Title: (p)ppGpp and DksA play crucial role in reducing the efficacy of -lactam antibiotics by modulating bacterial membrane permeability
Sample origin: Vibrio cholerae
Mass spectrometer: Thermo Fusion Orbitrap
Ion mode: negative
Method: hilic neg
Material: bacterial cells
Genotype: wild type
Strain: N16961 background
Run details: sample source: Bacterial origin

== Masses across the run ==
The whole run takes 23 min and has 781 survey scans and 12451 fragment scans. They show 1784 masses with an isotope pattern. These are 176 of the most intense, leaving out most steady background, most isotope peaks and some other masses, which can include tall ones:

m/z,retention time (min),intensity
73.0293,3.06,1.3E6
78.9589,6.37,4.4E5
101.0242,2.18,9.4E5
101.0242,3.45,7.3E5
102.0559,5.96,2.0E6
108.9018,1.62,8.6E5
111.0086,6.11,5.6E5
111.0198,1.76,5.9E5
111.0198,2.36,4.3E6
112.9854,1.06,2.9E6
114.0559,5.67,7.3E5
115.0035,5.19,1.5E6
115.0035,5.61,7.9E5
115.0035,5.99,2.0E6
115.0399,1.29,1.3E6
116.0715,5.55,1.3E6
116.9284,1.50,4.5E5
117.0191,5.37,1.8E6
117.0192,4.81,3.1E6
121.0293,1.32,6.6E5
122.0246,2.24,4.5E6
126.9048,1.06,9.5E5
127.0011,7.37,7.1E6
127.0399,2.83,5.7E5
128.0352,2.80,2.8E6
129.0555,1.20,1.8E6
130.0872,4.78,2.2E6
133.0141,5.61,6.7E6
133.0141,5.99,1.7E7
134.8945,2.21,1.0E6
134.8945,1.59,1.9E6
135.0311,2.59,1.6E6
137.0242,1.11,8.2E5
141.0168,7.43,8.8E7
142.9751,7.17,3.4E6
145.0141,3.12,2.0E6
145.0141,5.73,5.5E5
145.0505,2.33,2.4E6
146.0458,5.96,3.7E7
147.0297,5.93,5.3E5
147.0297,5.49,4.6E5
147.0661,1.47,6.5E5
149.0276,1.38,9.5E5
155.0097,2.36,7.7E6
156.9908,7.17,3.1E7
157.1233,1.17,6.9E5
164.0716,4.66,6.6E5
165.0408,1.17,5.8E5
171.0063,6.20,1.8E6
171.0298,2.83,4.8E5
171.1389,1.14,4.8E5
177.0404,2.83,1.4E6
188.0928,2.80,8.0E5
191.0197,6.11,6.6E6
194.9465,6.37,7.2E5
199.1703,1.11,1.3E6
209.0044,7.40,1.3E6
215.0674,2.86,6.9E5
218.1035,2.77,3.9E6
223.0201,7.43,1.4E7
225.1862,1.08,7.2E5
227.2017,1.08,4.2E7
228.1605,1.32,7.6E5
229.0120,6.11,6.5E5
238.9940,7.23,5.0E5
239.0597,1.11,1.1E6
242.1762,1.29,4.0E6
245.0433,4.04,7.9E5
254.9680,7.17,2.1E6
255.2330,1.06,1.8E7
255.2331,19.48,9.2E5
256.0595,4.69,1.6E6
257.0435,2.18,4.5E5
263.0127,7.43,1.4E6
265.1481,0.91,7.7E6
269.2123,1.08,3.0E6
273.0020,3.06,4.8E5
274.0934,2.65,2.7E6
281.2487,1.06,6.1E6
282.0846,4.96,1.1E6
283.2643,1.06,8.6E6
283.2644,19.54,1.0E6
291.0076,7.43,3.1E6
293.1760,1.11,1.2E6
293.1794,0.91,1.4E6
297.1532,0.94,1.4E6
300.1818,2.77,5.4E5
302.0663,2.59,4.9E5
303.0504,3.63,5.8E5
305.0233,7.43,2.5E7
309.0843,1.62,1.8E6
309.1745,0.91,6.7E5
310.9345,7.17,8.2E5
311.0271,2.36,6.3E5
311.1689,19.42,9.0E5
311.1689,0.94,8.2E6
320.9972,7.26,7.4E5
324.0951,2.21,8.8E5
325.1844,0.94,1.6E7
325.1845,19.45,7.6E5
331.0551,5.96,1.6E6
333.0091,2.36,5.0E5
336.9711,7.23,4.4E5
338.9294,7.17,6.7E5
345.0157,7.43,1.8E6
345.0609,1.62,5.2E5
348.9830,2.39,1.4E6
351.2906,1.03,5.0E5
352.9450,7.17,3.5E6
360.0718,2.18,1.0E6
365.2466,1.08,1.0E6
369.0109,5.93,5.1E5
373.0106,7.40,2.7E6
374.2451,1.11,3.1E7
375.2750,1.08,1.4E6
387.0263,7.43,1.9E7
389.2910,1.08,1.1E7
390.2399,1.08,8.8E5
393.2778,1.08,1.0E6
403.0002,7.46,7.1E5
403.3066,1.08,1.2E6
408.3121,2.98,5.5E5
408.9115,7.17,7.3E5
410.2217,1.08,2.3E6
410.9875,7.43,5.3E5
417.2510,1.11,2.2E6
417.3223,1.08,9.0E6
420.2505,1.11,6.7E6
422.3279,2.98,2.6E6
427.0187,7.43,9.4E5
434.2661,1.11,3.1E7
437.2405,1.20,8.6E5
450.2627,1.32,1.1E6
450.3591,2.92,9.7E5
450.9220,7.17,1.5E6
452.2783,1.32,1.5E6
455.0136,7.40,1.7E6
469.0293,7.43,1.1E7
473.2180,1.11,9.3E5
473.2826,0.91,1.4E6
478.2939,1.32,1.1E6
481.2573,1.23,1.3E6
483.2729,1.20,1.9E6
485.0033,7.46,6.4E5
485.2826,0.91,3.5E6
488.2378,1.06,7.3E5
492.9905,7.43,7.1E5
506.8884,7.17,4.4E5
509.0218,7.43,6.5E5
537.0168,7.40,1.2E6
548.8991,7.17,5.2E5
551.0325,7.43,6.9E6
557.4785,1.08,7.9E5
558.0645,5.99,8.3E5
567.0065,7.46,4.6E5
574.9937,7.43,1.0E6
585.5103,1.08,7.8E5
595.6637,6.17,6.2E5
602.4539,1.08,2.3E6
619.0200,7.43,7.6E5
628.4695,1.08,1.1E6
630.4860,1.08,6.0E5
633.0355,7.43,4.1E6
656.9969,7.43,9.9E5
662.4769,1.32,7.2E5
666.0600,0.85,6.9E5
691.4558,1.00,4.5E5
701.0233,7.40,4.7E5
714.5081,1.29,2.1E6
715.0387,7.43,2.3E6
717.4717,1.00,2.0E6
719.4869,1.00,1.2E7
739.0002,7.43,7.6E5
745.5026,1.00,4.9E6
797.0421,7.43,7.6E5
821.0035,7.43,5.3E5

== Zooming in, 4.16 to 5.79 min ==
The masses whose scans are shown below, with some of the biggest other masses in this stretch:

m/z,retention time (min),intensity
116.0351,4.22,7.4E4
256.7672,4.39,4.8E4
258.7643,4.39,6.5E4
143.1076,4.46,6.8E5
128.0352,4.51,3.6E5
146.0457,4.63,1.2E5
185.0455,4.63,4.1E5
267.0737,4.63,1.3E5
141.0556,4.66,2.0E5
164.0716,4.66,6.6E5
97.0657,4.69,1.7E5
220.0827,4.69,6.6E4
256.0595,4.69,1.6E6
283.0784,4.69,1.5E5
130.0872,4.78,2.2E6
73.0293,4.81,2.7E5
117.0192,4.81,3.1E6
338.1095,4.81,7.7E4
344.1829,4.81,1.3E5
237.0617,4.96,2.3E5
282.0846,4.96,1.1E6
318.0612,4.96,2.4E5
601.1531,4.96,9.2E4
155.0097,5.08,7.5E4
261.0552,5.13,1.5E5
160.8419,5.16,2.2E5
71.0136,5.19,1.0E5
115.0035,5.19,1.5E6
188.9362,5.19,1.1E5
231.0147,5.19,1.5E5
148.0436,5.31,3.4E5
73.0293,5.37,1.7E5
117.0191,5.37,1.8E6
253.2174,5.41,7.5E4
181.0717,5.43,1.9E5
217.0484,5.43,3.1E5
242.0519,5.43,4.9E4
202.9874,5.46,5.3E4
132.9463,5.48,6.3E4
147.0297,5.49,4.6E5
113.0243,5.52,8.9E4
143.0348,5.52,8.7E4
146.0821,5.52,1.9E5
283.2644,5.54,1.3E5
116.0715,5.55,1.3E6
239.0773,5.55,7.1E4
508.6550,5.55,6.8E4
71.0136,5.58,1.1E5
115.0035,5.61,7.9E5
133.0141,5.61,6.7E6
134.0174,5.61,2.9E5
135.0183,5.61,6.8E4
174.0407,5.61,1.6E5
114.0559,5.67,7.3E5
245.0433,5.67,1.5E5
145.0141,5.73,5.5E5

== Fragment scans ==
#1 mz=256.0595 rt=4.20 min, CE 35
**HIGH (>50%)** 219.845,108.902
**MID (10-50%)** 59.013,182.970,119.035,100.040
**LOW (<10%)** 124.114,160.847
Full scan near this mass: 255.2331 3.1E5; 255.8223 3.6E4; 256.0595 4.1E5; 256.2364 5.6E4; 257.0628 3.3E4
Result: Reads as inorganic or metal-containing ion.

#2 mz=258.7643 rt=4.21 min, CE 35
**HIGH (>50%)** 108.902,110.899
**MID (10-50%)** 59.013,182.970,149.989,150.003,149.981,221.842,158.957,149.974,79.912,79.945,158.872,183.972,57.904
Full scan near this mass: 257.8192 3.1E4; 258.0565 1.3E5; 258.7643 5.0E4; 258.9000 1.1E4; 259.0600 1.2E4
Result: Reads as inorganic or metal-containing ion. The spectrum may be mixed.

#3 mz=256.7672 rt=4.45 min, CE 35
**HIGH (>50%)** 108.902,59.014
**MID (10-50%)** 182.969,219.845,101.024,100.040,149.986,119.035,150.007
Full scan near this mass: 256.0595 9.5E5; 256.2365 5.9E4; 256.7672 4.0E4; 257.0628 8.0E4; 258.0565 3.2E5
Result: Reads as inorganic or metal-containing ion. This scan alone may not settle the call. The spectrum may be mixed.

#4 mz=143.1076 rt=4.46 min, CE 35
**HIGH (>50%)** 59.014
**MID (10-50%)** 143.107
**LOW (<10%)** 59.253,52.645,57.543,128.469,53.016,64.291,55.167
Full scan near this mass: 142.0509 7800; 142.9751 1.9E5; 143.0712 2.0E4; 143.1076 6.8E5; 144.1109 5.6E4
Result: Likely formula C8H16O2 ([M-H]-, ion C8H15O2-). This scan alone may not settle the call.
Structure candidates for C8H16O2 [M-H]-, most likely first: Hexyl acetate, CCCCCCOC(C)=O, p=0.22; not listed, p=0.78
Peak formulas, by exact mass: 59.014: C2H3O2- loss of C6H12; 143.107: C8H15O2- (precursor)

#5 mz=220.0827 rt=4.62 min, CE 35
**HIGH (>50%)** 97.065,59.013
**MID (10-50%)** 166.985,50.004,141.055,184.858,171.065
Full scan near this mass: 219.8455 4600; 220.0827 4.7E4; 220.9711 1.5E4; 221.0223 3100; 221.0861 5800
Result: Best ion formula, uncertain: C8H14NO6-.
Peak formulas, by exact mass: 50.004: C3N-; 59.013: C2H3O2-; 97.065: C6H9O-; 141.055: C7H9O3- loss of CH5NO3

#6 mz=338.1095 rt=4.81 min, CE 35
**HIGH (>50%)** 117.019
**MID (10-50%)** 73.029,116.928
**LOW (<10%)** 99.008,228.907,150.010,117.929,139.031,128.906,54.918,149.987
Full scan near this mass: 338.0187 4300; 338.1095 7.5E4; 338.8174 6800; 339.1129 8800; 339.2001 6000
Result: Best ion formula, uncertain: C12H20NO10-.
Peak formulas, by exact mass: 73.029: C3H5O2-; 99.008: C4H3O3-; 117.019: C4H5O4-

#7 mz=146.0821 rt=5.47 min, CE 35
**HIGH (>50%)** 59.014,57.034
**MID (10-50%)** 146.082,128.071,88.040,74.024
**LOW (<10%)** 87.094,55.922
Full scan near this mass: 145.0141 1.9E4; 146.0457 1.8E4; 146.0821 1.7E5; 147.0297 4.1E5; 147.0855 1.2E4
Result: The ion is C6H12NO3-.
Peak formulas, by exact mass: 57.034: C3H5O- loss of C3H7NO2; 59.014: C2H3O2- loss of C4H9NO; 74.024: C2H4NO2- loss of C4H8O; 88.040: C3H6NO2- loss of C3H6O; 128.071: C6H10NO2- loss of H2O; 146.082: C6H12NO3- (precursor)

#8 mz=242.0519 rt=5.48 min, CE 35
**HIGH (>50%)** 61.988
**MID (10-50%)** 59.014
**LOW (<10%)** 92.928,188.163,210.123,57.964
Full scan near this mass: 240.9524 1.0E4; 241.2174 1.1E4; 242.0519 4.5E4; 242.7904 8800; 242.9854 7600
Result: The ion is C6H12NO9-.
Peak formulas, by exact mass: 59.014: C2H3O2-

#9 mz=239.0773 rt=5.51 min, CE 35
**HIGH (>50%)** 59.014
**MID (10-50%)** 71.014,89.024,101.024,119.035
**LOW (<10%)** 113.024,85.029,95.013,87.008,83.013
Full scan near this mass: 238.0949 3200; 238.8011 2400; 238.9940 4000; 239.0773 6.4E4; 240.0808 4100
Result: The ion is C8H15O8-.
Peak formulas, by exact mass: 59.014: C2H3O2-; 71.014: C3H3O2-; 85.029: C4H5O2-; 89.024: C3H5O3-; 101.024: C4H5O3-; 113.024: C5H5O3-; 119.035: C4H7O4-

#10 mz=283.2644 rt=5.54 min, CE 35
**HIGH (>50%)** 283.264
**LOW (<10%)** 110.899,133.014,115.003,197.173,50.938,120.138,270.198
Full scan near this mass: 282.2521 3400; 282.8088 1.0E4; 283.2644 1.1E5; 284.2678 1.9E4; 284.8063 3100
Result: Best ion formula, uncertain: C18H35O2-.

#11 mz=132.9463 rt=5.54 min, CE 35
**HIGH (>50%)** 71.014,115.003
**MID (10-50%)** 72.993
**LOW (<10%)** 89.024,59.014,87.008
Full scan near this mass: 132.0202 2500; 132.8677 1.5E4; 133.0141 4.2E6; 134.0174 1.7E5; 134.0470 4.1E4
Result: No formula scored well. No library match. The spectrum may be mixed.

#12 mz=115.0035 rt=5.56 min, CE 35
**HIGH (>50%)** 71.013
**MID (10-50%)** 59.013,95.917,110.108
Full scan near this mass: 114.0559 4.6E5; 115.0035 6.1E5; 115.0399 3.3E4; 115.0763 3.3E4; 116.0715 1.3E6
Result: Best ion formula, uncertain: C4H3O4-.
Structure candidates for C4H4O4 [M-H]-, most likely first: Fumaric acid, O=C(O)C=CC(=O)O, p=0.26; not listed, p=0.74
Peak formulas, by exact mass: 59.013: C2H3O2- loss of C2O2; 71.013: C3H3O2- loss of CO2

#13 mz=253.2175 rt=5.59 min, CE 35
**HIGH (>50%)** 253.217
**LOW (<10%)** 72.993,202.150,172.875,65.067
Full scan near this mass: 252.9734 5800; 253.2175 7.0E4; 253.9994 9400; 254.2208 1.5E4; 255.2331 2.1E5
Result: Best ion formula, uncertain: C16H29O2-. This scan alone may not settle the call.

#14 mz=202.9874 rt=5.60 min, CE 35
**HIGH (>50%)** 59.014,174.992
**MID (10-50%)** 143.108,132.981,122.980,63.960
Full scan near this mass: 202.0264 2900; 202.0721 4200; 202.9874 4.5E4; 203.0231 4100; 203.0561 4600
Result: Losses from the precursor: CO to 174.992. No formula scored well. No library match.

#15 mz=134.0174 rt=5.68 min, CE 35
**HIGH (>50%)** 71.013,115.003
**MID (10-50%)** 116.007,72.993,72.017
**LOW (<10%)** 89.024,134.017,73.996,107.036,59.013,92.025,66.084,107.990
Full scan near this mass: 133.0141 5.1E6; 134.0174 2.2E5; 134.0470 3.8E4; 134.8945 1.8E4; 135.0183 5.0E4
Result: [M-H]- of C4H6O5, probably Malic acid, O=C(O)CC(O)C(=O)O. What was isolated is the M+1 isotope of that ion.

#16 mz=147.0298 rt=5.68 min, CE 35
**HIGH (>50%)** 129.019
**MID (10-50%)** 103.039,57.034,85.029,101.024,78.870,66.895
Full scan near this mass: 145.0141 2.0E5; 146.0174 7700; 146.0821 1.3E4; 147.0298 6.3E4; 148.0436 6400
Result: 2-Hydroxyglutaric acid, C5H8O5, [M-H]-, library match (level 2). SMILES O=C(O)CCC(O)C(=O)O Could also be 3-Hydroxyglutaric acid (O=C(O)CC(O)CC(=O)O). Belongs to Organic acids and derivatives / Hydroxy acids and derivatives.
Peak formulas, by exact mass: 57.034: C3H5O- loss of C2H2O4; 85.029: C4H5O2- loss of CH2O3; 101.024: C4H5O3- loss of CH2O2; 103.039: C4H7O3- loss of CO2; 129.019: C5H5O4- loss of H2O

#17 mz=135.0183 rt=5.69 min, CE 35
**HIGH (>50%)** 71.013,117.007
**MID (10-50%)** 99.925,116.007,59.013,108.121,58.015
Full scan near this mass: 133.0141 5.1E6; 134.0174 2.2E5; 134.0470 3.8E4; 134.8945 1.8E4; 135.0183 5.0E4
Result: Losses from the precursor: H2O to 117.007. No formula scored well. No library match. The spectrum may be mixed.

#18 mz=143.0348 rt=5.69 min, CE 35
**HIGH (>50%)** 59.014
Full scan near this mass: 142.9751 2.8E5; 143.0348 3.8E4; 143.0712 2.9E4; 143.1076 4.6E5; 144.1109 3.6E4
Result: Likely formula C6H8O4 ([M-H]-, ion C6H7O4-). This scan alone may not settle the call. The spectrum may be mixed.
Peak formulas, by exact mass: 59.014: C2H3O2- loss of C4H4O2

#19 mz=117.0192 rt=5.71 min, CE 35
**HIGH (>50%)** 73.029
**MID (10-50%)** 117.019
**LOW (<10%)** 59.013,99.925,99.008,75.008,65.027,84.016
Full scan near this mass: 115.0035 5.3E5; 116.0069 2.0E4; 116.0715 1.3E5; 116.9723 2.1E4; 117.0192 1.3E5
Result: The ion is C4H5O4-.
Peak formulas, by exact mass: 59.013: C2H3O2- loss of C2H2O2; 73.029: C3H5O2- loss of CO2; 75.008: C2H3O3- loss of C2H2O; 99.008: C4H3O3- loss of H2O; 117.019: C4H5O4- (precursor)

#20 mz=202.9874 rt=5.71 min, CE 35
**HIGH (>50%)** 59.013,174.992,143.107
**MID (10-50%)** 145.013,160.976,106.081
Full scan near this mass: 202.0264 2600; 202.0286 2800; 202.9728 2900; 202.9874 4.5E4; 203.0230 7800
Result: Losses from the precursor: CO to 174.992, C2H2O to 160.976. No formula scored well. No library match.

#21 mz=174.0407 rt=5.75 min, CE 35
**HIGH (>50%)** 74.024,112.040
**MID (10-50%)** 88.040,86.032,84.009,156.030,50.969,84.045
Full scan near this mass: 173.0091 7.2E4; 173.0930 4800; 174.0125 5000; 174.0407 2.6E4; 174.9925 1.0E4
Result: The ion is C6H8NO5-. Likely class: Carboxylic acids and derivatives.
Peak formulas, by exact mass: 74.024: C2H4NO2-; 84.009: C3H2NO2- loss of C3H6O3; 84.045: C4H6NO- loss of C2H2O4; 88.040: C3H6NO2- loss of C3H2O3; 112.040: C5H6NO2- loss of CH2O3; 156.030: C6H6NO4- loss of H2O

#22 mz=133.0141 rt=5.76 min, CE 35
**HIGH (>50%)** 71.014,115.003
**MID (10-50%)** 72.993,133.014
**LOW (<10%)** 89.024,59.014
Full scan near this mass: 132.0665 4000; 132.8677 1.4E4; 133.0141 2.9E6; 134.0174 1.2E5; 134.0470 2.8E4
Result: The ion is C4H5O5-. Likely class: Hydroxy acids and derivatives.
Peak formulas, by exact mass: 59.014: C2H3O2- loss of C2H2O3; 71.014: C3H3O2- loss of CH2O3; 72.993: C2HO3- loss of C2H4O2; 89.024: C3H5O3- loss of CO2; 115.003: C4H3O4- loss of H2O; 133.014: C4H5O5- (precursor)

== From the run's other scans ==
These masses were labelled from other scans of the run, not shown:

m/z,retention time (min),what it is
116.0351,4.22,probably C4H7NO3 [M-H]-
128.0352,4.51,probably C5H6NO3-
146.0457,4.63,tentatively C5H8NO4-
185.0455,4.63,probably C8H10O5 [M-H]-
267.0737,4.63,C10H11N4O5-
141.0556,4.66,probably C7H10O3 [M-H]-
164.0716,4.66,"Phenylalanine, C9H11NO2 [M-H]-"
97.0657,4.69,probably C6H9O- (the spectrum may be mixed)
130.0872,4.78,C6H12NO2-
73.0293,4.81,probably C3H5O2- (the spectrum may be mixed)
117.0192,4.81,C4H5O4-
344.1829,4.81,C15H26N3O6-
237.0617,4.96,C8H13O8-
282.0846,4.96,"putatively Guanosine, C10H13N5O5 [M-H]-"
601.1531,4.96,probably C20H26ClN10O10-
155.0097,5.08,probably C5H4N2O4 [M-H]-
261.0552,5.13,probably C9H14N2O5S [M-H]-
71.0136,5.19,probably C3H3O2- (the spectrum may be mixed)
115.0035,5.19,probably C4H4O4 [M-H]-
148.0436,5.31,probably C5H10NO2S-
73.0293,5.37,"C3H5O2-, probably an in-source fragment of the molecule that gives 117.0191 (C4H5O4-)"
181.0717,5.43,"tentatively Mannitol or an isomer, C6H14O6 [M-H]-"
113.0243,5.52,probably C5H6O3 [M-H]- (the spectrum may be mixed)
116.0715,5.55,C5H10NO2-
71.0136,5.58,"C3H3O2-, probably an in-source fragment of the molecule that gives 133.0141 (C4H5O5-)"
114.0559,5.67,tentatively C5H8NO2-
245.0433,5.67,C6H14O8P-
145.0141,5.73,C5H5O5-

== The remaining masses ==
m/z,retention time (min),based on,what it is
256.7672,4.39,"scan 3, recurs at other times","probably an inorganic or metal-containing ion (perhaps background, or a peak's tail)"
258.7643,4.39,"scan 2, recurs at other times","probably an inorganic or metal-containing ion (perhaps background, or a peak's tail)"
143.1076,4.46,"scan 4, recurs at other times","probably C8H16O2 [M-H]- (perhaps background, or a peak's tail)"
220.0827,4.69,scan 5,"tentatively C8H14NO6-, which with 256.0595 and 283.0784 fits [M-H]- of C8H15NO6"
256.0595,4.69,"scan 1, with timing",probably [M+Cl]- of the molecule that gives 220.0827 (tentatively C8H15NO6)
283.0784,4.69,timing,probably [M+NO3]- of the molecule that gives 220.0827 (tentatively C8H15NO6)
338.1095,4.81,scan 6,tentatively C12H20NO10-
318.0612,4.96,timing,probably [M+Cl]- of the molecule that gives 282.0846 (putatively Guanosine)
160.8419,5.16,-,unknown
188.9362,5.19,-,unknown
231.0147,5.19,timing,probably [2M-H]- of the molecule that gives 115.0035 (C4H4O4)
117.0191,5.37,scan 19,C4H5O4-
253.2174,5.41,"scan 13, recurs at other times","tentatively C16H29O2- (perhaps background, or a peak's tail)"
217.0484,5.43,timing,probably [M+Cl]- of the molecule that gives 181.0717 (tentatively Mannitol or an isomer)
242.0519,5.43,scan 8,C6H12NO9-
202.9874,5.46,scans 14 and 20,unknown
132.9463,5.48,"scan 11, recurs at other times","unknown (perhaps background, or a peak's tail)"
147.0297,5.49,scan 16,"putatively 2-Hydroxyglutaric acid or an isomer, C5H8O5 [M-H]-"
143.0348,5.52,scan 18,probably C6H8O4 [M-H]- (the spectrum may be mixed)
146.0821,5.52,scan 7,C6H12NO3-
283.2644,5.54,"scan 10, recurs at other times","tentatively C18H35O2- (perhaps background, or a peak's tail)"
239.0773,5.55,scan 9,C8H15O8-
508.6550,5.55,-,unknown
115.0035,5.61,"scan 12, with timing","C4H3O4-, probably an in-source fragment of the molecule that gives 133.0141 (C4H5O5-)"
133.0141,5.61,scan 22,C4H5O5-
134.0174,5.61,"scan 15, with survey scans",probably an isotope peak of 133.0141
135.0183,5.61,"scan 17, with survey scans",probably an isotope peak of 133.0141
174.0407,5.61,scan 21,C6H8NO5-

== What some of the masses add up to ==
- At 4.69 min, 3 masses probably come from one molecule, C8H15NO6: 220.0827 [M-H]-, 256.0595 [M+Cl]- and 283.0784 [M+NO3]-.
- At 4.96 min, 2 masses probably come from one molecule, putatively Guanosine (C10H13N5O5): 282.0846 [M-H]- and 318.0612 [M+Cl]-.
- At 5.19 min, 2 masses probably come from one molecule, C4H4O4: 115.0035 [M-H]- and 231.0147 [2M-H]-.
- At 5.43 min, 2 masses probably come from one molecule, tentatively Mannitol or an isomer (C6H14O6): 181.0717 [M-H]- and 217.0484 [M+Cl]-.